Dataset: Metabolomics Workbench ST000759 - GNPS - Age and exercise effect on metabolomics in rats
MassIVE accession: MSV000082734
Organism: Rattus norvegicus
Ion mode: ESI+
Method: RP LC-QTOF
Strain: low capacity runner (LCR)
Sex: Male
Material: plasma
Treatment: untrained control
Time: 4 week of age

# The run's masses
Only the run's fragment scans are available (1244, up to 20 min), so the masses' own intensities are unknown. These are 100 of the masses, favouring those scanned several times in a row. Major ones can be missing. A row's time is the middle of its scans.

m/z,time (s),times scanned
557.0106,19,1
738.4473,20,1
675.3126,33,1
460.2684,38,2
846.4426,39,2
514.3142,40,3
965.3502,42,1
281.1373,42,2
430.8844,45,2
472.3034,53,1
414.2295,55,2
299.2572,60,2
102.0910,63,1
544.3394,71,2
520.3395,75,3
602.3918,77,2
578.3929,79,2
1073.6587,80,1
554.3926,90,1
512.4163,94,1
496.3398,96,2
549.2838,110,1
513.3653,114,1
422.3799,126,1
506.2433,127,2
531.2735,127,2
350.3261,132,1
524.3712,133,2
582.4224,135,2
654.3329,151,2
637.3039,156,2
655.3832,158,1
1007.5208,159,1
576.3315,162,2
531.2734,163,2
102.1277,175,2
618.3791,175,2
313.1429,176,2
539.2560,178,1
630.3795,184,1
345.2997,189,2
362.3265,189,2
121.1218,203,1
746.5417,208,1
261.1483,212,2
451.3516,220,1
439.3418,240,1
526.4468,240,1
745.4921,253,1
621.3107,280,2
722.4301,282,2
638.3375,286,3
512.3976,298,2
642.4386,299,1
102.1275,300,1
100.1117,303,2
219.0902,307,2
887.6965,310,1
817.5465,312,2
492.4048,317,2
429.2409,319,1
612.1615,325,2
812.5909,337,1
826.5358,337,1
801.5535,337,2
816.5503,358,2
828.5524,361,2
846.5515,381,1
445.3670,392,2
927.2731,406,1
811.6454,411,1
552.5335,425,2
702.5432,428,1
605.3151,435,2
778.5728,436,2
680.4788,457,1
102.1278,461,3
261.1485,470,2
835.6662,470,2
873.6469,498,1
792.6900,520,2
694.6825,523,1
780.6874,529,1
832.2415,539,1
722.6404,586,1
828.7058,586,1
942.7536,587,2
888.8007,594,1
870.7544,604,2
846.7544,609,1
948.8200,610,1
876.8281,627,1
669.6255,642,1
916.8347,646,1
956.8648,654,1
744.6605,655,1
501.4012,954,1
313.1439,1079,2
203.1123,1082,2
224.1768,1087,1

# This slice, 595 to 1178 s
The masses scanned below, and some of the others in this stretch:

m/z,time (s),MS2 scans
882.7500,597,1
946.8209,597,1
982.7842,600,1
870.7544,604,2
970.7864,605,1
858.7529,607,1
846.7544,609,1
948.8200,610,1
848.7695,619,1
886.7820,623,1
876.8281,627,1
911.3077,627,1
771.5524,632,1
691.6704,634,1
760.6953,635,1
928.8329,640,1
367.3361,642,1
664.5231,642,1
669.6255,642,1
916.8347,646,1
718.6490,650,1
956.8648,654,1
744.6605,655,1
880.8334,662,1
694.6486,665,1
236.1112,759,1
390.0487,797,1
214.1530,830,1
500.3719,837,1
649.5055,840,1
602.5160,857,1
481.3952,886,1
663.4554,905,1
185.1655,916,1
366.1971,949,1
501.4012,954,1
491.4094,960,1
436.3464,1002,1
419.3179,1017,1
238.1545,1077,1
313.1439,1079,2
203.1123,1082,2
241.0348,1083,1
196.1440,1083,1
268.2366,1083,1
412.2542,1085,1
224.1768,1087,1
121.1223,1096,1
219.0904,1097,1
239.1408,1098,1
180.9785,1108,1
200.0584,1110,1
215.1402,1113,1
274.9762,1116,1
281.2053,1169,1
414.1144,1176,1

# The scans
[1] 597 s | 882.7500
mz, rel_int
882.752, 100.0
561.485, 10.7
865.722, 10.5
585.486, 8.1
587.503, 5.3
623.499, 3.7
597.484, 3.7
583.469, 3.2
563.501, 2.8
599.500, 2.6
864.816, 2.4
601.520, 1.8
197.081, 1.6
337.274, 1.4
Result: Composition C56H100NO6+; not identified further.

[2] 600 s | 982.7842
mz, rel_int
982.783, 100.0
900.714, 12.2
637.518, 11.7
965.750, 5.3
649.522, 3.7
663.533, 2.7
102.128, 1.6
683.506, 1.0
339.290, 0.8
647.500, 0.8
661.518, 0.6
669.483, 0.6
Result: Composition C64H104NO6+; not identified further.
Fragment ions:
- 982.783 C64H104NO6+ precursor
- 900.714 C58H94NO6+
- 683.506 C46H67O4+
- 663.533 C44H71O4+
- 661.518 C44H69O4+
- 649.522 C43H69O4+
- 647.500 C43H67O4+
- 637.518 C42H69O4+
- 339.290 C21H39O3+

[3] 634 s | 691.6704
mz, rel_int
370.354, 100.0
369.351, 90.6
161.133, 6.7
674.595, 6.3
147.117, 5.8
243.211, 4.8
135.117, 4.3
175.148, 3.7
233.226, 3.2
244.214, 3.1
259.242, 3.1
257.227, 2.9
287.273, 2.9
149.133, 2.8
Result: Small ions: 161.133 C12H17+, 147.117 C11H15+. Tentative formulas, best first: C44H87N2O3+, score 0.28.

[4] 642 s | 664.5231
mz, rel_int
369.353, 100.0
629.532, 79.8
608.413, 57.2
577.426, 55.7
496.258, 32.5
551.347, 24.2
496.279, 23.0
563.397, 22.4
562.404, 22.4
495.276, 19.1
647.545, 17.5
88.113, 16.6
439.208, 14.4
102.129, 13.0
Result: Small ions: 102.129 C6H16N+, 88.113 C5H14N+.

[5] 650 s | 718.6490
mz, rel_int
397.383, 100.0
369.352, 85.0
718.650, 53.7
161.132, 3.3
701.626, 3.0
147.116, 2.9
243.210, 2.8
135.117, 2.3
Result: Fragments are those of a cholesteryl ester. Mass fits CE 22:4, C49H80O2, as [M+NH4]+. The chain is known only by its carbons and double bonds.
Fragment ions:
- 718.650 C49H84NO2+ precursor
- 397.383 C29H49+
- 369.352 C27H45+

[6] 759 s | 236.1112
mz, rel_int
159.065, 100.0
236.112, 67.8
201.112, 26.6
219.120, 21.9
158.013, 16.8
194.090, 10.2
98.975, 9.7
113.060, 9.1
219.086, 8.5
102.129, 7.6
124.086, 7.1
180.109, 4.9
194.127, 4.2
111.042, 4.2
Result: Tentative formulas, best first: C9H18NO6+, score 0.23.

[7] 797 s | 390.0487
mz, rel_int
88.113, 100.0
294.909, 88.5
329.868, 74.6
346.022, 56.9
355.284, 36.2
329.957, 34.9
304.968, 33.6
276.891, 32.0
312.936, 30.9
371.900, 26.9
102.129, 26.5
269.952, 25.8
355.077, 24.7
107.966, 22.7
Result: Small ions: 102.129 C6H16N+, 88.113 C5H14N+.

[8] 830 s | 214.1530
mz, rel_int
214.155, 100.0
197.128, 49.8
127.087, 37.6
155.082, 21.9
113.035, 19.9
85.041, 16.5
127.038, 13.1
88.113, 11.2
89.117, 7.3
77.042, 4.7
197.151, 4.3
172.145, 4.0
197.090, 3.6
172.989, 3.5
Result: Tentative composition C10H20N3O2+.
Fragment ions:
- 214.155 C10H20N3O2+ precursor
- 197.128 C10H17N2O2+
- 172.145 C8H18N3O+
- 155.082 C7H11N2O2+
- 127.087 C6H11N2O+
- 113.035 C4H5N2O2+
- 88.113 C5H14N+
- 85.041 C3H5N2O+

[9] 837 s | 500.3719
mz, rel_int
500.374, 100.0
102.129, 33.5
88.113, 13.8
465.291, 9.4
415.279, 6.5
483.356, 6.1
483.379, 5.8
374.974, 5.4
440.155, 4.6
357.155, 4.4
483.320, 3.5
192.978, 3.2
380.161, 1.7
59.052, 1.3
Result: Small ions: 102.129 C6H16N+, 88.113 C5H14N+.

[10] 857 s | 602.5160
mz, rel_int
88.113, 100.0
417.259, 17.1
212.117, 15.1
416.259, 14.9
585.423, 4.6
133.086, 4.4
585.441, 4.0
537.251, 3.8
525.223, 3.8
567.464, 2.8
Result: Small ions: 88.113 C5H14N+. Tentative formulas, best first: C38H68NO4+, score 0.17.

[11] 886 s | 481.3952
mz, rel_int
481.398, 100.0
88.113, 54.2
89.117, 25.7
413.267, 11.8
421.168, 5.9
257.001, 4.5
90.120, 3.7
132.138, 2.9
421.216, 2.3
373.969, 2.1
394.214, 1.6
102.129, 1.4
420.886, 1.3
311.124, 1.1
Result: Small ions: 132.138 C7H18NO+, 88.113 C5H14N+.

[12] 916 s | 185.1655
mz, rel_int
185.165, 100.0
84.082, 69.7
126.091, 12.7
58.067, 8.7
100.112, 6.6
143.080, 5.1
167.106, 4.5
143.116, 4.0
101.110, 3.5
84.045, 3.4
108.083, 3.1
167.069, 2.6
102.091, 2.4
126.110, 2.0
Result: Tentative composition C10H21N2O+.
Fragment ions:
- 185.165 C10H21N2O+ precursor
- 126.091 C7H12NO+
- 100.112 C6H14N+
- 84.082 C5H10N+
- 84.045 C4H6NO+

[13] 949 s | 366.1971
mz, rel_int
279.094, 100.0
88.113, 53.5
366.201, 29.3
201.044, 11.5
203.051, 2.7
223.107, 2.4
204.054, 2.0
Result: Small ions: 88.113 C5H14N+. Tentative formulas, best first: C25H24N3+, score 0.20.

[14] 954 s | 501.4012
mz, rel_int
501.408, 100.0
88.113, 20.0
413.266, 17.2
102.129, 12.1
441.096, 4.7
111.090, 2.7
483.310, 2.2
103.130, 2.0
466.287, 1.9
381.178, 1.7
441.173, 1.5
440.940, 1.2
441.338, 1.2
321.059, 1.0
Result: Small ions: 102.129 C6H16N+, 88.113 C5H14N+.

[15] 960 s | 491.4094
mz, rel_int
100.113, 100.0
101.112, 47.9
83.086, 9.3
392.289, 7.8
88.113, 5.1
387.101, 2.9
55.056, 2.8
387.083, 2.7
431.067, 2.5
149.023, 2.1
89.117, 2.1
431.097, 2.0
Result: Small ions: 100.113 C6H14N+, 88.113 C5H14N+, 83.086 C6H11+.

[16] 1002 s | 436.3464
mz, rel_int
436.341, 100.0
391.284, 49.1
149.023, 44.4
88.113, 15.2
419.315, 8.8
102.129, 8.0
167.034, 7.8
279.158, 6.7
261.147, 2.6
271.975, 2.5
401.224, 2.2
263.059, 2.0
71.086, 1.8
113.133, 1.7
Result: Small ions: 102.129 C6H16N+, 88.113 C5H14N+.

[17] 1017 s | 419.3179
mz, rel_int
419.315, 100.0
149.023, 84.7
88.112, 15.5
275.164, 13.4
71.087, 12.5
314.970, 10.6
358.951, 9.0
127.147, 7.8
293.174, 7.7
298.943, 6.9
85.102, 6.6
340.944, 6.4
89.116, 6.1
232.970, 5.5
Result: Ion C26H43O4+, likely [M+H]+ of C26H42O4; structure open. This scan alone may not settle the call.
Fragment ions:
- 419.315 C26H43O4+ precursor
- 293.174 C17H25O4+
- 275.164 C17H23O3+
- 149.023 C8H5O3+
- 85.102 C6H13+

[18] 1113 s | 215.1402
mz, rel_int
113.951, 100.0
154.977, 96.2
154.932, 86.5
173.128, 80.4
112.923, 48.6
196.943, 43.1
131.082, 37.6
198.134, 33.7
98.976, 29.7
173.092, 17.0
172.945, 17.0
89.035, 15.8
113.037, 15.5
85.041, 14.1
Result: Small ions: 173.092 C7H13N2O3+, 85.041 C3H5N2O+.

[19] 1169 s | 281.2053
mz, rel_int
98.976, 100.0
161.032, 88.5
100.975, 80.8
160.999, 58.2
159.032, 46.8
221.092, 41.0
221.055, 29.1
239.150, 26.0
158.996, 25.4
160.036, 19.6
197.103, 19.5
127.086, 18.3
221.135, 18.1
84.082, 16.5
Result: Small ions: 84.082 C5H10N+. Commonly read as 84.082 (lysine or pipecolate immonium), though other structures fit.

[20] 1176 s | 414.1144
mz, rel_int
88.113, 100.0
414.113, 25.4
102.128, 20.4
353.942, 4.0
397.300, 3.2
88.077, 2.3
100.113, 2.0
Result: Small ions: 102.128 C6H16N+, 88.113 C5H14N+. Tentative formulas, best first: C16H20N3O10+, score 0.35; C14H25NO11P+, score 0.19.

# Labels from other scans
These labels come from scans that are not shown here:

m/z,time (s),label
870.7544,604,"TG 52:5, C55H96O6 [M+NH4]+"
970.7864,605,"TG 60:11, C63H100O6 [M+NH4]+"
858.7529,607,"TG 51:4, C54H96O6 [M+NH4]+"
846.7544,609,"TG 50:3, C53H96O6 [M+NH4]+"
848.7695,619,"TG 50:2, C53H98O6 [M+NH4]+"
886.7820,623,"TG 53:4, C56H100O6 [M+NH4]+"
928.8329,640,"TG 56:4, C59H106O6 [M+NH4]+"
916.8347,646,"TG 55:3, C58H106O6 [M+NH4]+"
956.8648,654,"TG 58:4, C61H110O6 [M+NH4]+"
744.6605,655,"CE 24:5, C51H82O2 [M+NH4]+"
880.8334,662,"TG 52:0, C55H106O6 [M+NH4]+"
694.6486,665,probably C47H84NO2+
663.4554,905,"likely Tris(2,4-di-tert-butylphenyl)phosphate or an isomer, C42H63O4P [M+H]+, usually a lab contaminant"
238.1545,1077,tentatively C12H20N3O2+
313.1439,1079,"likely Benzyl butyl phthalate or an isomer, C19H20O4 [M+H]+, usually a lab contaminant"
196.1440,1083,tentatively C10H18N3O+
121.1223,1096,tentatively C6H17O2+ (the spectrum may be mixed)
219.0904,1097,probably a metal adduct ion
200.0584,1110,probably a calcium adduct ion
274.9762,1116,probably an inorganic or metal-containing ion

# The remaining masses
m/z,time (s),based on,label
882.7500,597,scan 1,probably C56H100NO6+
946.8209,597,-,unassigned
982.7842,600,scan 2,C64H104NO6+
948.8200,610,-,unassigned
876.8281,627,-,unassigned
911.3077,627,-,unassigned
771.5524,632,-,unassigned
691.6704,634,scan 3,unassigned
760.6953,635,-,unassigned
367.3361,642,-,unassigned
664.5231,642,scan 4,unassigned
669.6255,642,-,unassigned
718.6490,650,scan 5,"CE 22:4, C49H80O2 [M+NH4]+"
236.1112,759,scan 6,unassigned
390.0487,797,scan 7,unassigned
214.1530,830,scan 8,tentatively C10H20N3O2+
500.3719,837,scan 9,unassigned
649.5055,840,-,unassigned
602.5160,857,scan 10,unassigned
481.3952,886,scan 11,unassigned
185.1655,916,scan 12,tentatively C10H21N2O+
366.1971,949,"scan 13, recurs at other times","unassigned (perhaps background, or a peak's tail)"
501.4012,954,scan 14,unassigned
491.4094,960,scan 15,unassigned
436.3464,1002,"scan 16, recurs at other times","unassigned (perhaps background, or a peak's tail)"
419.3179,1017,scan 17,probably C26H42O4 [M+H]+
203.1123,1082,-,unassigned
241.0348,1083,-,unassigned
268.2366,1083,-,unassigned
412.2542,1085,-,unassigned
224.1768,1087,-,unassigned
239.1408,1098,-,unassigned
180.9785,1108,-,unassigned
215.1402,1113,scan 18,unassigned
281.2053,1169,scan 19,unassigned
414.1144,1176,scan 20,unassigned